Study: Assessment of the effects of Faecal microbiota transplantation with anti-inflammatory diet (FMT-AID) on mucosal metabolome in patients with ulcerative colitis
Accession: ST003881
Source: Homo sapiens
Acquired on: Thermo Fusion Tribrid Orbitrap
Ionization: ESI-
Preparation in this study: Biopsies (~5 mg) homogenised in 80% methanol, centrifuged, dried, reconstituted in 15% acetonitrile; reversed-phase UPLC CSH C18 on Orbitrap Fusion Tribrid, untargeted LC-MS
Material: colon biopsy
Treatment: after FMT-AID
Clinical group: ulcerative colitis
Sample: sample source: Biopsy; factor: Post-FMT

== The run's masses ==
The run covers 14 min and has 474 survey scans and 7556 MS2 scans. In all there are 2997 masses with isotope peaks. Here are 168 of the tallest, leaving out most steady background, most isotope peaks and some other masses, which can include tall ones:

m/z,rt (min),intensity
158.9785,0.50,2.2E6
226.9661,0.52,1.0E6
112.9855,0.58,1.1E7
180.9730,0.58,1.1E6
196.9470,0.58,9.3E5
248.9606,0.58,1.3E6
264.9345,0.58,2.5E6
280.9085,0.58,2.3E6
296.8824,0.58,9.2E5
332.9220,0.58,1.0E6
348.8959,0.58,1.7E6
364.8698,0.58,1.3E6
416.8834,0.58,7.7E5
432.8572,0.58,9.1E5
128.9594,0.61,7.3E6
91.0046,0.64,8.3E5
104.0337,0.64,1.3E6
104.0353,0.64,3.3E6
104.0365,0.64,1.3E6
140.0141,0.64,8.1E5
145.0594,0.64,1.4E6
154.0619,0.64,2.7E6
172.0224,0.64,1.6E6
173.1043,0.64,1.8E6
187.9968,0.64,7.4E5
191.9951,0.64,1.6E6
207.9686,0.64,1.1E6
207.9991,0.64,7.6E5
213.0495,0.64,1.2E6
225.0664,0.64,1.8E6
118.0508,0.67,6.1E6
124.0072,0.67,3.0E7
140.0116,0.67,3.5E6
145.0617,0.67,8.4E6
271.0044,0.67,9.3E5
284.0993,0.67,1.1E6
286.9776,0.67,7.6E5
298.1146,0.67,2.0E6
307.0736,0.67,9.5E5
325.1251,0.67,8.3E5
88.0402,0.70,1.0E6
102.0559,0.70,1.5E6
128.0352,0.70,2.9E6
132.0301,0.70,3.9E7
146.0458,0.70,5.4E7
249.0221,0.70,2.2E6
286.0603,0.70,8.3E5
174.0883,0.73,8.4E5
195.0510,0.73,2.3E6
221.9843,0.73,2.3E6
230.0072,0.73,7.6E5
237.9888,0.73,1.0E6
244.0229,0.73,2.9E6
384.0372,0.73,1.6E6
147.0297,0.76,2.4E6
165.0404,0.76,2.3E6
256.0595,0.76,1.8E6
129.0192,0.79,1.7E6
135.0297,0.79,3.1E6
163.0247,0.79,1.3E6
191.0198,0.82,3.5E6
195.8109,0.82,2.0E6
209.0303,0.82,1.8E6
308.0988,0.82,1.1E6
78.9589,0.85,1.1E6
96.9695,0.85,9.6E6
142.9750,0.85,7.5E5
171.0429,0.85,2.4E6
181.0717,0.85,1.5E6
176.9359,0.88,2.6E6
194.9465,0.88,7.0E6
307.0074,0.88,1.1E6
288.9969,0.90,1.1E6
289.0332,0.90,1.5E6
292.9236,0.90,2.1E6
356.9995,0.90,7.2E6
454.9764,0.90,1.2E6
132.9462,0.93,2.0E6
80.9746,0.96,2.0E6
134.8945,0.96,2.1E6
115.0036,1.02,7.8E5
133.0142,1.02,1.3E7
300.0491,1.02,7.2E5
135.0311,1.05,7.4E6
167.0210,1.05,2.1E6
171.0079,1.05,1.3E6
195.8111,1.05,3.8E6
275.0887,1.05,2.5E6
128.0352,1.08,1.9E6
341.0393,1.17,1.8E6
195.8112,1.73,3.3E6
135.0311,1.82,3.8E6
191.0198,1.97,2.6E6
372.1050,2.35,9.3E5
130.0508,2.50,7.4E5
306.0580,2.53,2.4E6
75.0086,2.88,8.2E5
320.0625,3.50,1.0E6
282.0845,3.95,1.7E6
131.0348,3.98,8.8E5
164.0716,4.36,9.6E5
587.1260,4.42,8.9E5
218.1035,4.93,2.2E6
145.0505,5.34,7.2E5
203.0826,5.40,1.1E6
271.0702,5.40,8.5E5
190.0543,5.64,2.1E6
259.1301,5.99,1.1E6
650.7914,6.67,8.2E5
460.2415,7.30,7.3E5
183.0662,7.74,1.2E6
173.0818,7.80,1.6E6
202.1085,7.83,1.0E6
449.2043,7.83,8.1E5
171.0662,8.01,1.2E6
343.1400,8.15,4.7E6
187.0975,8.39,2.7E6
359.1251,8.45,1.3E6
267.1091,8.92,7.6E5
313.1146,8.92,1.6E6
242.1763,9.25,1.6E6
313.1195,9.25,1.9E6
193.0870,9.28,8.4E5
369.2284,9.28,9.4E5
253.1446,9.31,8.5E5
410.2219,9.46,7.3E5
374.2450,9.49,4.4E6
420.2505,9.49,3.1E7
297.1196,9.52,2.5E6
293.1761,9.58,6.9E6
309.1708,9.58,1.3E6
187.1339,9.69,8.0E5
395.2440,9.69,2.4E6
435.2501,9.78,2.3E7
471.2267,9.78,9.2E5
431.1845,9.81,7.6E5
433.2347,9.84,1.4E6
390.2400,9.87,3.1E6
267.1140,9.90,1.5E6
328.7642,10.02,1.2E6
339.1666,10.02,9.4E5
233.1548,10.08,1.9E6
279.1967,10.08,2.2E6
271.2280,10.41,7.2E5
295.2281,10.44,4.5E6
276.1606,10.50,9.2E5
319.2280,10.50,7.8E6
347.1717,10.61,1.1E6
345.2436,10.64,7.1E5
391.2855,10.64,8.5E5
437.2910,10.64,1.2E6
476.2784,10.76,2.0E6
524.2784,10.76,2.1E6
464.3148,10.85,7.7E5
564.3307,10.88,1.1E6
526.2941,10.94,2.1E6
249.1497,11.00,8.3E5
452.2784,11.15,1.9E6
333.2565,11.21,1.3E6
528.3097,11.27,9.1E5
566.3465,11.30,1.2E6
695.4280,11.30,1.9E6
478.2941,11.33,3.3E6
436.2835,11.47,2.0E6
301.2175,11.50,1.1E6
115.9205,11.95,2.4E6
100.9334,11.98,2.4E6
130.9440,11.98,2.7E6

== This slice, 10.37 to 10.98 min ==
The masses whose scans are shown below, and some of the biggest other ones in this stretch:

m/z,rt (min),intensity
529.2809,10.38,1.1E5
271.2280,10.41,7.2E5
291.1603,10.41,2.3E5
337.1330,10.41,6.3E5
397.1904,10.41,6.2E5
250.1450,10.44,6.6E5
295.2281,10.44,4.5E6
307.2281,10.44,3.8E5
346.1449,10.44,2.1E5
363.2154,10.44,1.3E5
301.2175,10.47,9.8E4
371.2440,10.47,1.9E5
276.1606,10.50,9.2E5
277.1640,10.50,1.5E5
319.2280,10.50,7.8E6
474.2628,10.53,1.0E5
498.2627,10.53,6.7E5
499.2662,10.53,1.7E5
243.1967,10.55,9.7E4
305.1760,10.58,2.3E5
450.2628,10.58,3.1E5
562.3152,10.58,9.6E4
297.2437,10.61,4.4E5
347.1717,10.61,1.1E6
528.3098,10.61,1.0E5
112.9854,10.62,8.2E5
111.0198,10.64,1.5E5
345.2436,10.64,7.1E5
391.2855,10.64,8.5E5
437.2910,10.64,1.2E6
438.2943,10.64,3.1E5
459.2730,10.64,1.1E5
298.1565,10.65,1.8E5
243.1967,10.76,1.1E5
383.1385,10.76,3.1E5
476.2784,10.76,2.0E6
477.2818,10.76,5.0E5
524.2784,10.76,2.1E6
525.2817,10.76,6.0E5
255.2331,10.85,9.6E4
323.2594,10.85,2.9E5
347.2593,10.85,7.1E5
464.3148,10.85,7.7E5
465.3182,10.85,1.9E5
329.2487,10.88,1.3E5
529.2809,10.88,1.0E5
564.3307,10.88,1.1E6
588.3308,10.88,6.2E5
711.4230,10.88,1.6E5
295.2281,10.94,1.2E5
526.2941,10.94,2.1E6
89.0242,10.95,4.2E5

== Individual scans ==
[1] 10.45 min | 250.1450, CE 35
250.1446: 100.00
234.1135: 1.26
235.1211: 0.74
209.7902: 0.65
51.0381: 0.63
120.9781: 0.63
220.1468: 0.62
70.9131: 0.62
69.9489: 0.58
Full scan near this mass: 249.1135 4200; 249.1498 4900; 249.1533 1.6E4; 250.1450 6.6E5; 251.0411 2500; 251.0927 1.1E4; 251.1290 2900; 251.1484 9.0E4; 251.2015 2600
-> [M-H]- of C14H21NO3; best candidate, uncertain: 2,6-Di-tert-butyl-4-nitrophenol, CC(C)(C)c1cc([N+](=O)[O-])cc(C(C)(C)C)c1O.

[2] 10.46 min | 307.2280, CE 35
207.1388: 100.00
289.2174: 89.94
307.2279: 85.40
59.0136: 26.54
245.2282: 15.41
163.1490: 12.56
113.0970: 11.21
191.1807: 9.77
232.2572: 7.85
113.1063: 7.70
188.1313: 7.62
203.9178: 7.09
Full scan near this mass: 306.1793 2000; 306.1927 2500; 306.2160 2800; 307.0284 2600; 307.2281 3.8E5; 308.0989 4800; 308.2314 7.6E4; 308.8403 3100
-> A weak lead: FA 19:3;O, C19H32O3, [M-H]-.
Peak formulas, by exact mass: 307.2279 precursor; 289.2174 C19H29O2-; 207.1388 C13H19O2-; 191.1807 C14H23-; 163.1490 C12H19-; 113.0970 C7H13O-; 59.0136 C2H3O2-

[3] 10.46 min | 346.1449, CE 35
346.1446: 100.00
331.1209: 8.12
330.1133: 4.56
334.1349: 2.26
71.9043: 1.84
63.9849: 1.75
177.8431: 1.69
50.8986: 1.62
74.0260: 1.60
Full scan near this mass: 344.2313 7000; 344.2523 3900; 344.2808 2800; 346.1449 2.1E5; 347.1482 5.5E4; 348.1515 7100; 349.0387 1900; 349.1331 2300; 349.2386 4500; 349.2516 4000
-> Best ion formula, uncertain: C22H20NO3-.
Chance of each structure for C22H21NO3 [M-H]-: COc1c(C)[nH]c2ccc3c(c2c1=O)C1CCCC3(c2ccccc2)O1 14%; something else 86%
Peak formulas, by exact mass: 346.1446 precursor; 331.1209 C21H17NO3-•; 330.1133 C21H16NO3-

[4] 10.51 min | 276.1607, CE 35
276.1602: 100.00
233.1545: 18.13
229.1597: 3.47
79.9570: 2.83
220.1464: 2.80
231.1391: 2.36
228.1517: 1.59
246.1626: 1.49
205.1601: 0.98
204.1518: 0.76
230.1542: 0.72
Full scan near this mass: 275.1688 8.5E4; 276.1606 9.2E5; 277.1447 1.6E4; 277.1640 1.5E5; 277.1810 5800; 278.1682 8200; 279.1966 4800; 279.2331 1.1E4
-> [M-H]- of C16H23NO3, probably 2,6-ditert-butyl-4-[(E)-2-nitroethenyl]phenol, CC(C)(C)c1cc(C=C[N+](=O)[O-])cc(C(C)(C)C)c1O. Likely class: Benzene and substituted derivatives.
Chance of each structure for C16H23NO3 [M-H]-: 2,6-ditert-butyl-4-[(E)-2-nitroethenyl]phenol, CC(C)(C)c1cc(C=C[N+](=O)[O-])cc(C(C)(C)C)c1O 73%; something else 27%
Peak formulas, by exact mass: 276.1602 precursor; 233.1545 C15H21O2-; 231.1391 C15H19O2-; 220.1464 C14H20O2-•; 205.1601 C14H21O- (*c1cc(C(C)(C)C)c(O)c(C(C)(C)C)c1)

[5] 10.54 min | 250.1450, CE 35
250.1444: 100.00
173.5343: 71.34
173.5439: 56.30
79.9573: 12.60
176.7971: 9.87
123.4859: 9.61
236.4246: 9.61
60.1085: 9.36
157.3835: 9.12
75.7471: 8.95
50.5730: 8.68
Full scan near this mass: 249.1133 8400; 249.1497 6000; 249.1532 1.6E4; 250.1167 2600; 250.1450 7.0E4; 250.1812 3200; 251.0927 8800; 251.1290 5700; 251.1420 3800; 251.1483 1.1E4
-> Ion formula C14H20NO3-; adduct and structure open. A better scan would help confirm this. Much of the strong signal is not assigned to this ion.

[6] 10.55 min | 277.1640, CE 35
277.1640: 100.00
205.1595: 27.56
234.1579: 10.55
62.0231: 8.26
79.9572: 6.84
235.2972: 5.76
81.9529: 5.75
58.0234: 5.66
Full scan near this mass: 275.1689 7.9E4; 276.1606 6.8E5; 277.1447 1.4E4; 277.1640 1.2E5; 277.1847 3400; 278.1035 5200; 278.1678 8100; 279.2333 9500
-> Ion formula C16H22NO3-; adduct and structure open. The selected precursor is its M+1 isotope peak.

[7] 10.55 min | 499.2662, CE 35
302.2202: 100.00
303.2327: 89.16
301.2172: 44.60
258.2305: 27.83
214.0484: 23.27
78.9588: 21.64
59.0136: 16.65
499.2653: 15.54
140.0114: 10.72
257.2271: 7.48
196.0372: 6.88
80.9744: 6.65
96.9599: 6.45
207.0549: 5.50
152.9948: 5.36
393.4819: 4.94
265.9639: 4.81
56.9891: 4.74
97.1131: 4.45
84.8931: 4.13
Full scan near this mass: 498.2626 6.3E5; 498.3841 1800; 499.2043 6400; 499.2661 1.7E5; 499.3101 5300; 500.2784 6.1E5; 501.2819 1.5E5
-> Ion formula C25H41NO7P-; adduct and structure open. Likely class: Glycerophospholipids. The selected precursor is its M+1 isotope peak.

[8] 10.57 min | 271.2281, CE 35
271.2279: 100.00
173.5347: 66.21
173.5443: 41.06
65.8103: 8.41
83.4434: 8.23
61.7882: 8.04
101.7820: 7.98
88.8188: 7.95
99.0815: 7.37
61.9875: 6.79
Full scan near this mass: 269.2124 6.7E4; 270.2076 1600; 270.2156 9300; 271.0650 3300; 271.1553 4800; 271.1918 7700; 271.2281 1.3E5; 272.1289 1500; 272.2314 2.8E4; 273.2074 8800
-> Ion formula C16H31O3-; adduct and structure open. A better scan would help confirm this. Much of the strong signal is not assigned to this ion.

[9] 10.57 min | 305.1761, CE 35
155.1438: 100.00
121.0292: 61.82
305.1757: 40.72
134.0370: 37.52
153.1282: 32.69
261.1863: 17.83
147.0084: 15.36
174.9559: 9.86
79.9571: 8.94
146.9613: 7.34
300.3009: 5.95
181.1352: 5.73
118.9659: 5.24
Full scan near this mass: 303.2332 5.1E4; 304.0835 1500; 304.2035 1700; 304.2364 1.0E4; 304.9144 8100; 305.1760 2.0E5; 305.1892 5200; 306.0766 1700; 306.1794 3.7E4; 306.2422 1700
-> C18H26O4, [M-H]-: Decyl hydrogen phthalate or an isomer (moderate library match). CCCCCCCCCCOC(=O)c1ccccc1C(=O)O Branching and double-bond position are not determined by this spectrum. Class: Benzenoids / Benzene and substituted derivatives.
Peak formulas, by exact mass: 305.1757 precursor; 155.1438 C10H19O-; 153.1282 C10H17O-; 134.0370 C8H6O2-•; 121.0292 C7H5O2-

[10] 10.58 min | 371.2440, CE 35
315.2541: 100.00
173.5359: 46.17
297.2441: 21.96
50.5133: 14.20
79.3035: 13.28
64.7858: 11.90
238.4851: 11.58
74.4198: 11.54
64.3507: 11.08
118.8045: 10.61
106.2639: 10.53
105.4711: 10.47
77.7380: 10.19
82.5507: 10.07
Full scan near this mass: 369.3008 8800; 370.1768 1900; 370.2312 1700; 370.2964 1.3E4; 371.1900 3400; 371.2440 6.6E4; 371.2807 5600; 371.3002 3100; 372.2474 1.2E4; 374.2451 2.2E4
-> Ion formula C20H35O6-; adduct and structure open. Much of the strong signal is not assigned to this ion.

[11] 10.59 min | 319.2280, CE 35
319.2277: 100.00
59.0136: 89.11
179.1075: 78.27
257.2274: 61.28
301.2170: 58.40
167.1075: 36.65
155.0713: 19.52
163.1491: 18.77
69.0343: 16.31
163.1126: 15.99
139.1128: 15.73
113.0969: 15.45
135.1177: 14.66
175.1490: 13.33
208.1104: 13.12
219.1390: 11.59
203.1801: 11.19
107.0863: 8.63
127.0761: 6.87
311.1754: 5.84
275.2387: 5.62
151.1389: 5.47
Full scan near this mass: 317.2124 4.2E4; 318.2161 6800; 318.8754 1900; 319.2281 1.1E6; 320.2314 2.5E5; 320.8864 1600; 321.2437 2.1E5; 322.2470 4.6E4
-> C20H32O3, [M-H]-: FA 20:4;O or an isomer (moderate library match). The places of the oxygens and of any double bond are not determined. Belongs to fatty acid.
Peak formulas, by exact mass: 319.2277 precursor; 301.2170 C20H29O2-; 257.2274 C19H29-; 208.1104 C12H16O3-•; 203.1801 C15H23-; 179.1075 C11H15O2-; 163.1491 C12H19-; 163.1126 C11H15O-; 139.1128 C9H15O-; 135.1177 C10H15-; 107.0863 C8H11-; 69.0343 C4H5O-; 59.0136 C2H3O2-

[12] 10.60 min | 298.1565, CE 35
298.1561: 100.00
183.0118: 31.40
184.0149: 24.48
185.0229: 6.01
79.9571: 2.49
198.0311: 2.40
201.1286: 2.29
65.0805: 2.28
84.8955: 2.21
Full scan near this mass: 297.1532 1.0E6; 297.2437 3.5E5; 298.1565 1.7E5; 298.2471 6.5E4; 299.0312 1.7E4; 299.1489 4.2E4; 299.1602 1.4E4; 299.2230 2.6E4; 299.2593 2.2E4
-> Likely formula C16H26O3S ([M-H]-, ion C16H25O3S-). Likely class: Benzene and substituted derivatives. The selected precursor is its M+1 isotope peak.

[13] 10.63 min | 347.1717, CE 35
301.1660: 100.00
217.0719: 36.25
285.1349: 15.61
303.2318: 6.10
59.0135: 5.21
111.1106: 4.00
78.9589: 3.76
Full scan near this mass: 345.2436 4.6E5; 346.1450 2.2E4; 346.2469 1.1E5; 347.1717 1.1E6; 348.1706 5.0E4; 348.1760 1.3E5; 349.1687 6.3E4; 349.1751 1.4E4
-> Best ion formula, uncertain: C16H27O8-. A better scan would help confirm this.
Peak formulas, by exact mass: 301.1660 C15H25O6-; 217.0719 C9H13O6-; 59.0135 C2H3O2-

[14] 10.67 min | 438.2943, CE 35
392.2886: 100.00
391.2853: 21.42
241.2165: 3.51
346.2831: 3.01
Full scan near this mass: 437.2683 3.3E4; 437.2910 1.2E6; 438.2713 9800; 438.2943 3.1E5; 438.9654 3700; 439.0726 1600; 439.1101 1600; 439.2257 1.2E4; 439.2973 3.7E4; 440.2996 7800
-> Ion formula C25H41O6-; adduct and structure open. The selected precursor is its M+1 isotope peak.

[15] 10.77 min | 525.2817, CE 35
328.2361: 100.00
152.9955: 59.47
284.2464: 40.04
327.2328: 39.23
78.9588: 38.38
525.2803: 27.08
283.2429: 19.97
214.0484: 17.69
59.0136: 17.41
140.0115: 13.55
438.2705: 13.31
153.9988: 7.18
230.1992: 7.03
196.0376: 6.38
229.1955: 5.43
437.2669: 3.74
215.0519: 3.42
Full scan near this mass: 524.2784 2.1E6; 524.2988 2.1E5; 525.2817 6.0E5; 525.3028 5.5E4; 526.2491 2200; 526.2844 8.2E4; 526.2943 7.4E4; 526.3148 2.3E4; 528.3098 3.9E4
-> Ion formula C27H43NO7P-; adduct and structure open. Likely class: Glycerophospholipids. The selected precursor is its M+1 isotope peak.

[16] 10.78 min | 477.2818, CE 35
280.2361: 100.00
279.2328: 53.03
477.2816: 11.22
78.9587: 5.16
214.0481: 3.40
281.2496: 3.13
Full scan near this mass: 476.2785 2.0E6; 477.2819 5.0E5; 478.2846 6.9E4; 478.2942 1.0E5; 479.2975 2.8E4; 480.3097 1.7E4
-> Ion formula C23H43NO7P-; adduct and structure open. The selected precursor is its M+1 isotope peak.

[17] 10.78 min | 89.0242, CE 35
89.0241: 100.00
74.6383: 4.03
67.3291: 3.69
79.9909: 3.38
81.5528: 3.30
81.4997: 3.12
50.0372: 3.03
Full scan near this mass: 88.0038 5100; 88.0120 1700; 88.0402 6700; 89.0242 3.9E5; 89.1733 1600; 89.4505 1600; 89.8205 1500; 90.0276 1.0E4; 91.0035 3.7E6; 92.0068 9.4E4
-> Best ion formula, uncertain: C3H5O3-. A better scan would help confirm this.

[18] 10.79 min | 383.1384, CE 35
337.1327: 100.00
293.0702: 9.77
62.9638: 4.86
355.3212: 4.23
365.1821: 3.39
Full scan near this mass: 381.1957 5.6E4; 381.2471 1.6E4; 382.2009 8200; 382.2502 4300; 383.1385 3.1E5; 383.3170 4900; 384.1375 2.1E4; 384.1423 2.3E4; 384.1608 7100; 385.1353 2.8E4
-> Precursor loses CH2O2 to 337.1327. Formula candidates: C15H27O9S-, score 0.27; C15H29O7P2-, score 0.17. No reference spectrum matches.

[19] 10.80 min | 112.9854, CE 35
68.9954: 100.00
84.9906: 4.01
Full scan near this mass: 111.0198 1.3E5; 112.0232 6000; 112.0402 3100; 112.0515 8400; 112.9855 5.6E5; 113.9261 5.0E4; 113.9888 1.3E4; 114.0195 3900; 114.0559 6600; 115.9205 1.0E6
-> [M-H]- of C2HF3O2, probably Trifluoroacetic acid, O=C(O)C(F)(F)F. Likely class: Carboxylic acids and derivatives.
Chance of each structure for C2HF3O2 [M-H]-: Trifluoroacetic acid, O=C(O)C(F)(F)F 81%; something else 19%
Peak formulas, by exact mass: 84.9906 CF3O-; 68.9954 CF3-

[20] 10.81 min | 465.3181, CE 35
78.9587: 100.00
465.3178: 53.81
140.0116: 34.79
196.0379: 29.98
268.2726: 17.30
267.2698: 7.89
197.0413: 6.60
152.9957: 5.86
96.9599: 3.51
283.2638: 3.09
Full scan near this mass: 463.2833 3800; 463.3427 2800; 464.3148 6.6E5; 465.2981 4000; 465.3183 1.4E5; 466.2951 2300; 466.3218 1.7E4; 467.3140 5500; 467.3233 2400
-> A weak lead: LPE O-18:1, C23H48NO6P, [M-H]-. The selected precursor is its M+1 isotope peak.

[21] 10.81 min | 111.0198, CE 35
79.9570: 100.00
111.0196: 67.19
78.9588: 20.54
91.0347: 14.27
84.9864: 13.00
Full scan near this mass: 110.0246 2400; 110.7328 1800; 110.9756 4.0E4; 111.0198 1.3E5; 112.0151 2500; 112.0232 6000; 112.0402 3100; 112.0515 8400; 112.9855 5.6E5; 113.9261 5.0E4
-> Reads as inorganic or metal-containing ion.

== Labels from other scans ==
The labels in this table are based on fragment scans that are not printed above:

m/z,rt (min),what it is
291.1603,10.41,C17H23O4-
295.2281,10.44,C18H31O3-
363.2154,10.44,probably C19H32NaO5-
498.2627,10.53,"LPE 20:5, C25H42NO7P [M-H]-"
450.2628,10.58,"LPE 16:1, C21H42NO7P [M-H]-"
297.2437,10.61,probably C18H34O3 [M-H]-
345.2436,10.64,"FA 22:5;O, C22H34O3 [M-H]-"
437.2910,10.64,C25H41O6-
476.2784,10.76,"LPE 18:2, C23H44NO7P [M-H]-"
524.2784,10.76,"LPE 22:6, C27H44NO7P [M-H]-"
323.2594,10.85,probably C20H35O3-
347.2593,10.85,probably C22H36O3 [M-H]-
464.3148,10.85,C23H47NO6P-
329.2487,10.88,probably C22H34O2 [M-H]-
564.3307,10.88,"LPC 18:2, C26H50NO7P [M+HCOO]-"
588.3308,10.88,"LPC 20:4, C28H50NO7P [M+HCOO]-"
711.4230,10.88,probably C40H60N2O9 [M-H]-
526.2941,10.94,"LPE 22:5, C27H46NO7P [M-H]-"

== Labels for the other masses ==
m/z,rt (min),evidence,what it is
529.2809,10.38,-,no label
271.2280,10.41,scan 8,probably C16H31O3- (the spectrum may be mixed)
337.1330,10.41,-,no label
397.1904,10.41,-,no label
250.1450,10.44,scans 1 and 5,"tentatively 2,6-Di-tert-butyl-4-nitrophenol, C14H21NO3 [M-H]-, usually a lab contaminant"
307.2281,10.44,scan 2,"tentatively FA 19:3;O, C19H32O3 [M-H]-"
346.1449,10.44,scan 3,tentatively C22H20NO3-
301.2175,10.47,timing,probably [M-H-H2O]- of the molecule that gives 319.2280 (tentatively FA 20:4;O or an isomer)
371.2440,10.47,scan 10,probably C20H35O6- (the spectrum may be mixed)
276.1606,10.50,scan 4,"likely 2,6-ditert-butyl-4-[(E)-2-nitroethenyl]phenol, C16H23NO3 [M-H]-, usually a lab contaminant"
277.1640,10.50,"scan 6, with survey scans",probably an isotope peak of 276.1606
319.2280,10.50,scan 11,"tentatively FA 20:4;O or an isomer, C20H32O3 [M-H]-"
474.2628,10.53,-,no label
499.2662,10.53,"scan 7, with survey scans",probably an isotope peak of 498.2627
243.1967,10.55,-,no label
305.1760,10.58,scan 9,"tentatively Decyl hydrogen phthalate or an isomer, C18H26O4 [M-H]-, usually a lab contaminant"
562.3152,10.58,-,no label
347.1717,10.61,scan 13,tentatively C16H27O8-
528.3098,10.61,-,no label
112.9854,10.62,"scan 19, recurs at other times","likely Trifluoroacetic acid, C2HF3O2 [M-H]-, usually a lab contaminant (perhaps background, or a peak's tail)"
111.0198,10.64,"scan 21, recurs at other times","probably an inorganic or metal-containing ion (perhaps background, or a peak's tail)"
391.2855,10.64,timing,probably [M-H]- of the molecule that gives 437.2910 (C24H40O4)
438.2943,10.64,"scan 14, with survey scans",probably an isotope peak of 437.2910
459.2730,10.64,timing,probably [M-H+HCOONa]- of the molecule that gives 437.2910 (C24H40O4)
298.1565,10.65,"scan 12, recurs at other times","perhaps an isotope peak of C16H25O3S- (perhaps background, or a peak's tail)"
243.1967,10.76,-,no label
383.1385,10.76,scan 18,no label
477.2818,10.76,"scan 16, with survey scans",probably an isotope peak of 476.2784
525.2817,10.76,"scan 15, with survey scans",probably an isotope peak of 524.2784
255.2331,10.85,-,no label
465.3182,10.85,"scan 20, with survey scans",probably an isotope peak of 464.3148
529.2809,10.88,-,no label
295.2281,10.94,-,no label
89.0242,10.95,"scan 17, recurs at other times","tentatively C3H5O3- (perhaps background, or a peak's tail)"

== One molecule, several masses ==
- At 10.50 min, 2 masses probably come from one molecule, tentatively FA 20:4;O or an isomer (C20H32O3): 319.2280 [M-H]- and 301.2175 [M-H-H2O]-.
- At 10.64 min, 3 masses probably come from one molecule, C24H40O4: 437.2910 [M+HCOO]-, 391.2855 [M-H]- and 459.2730 [M-H+HCOONa]-.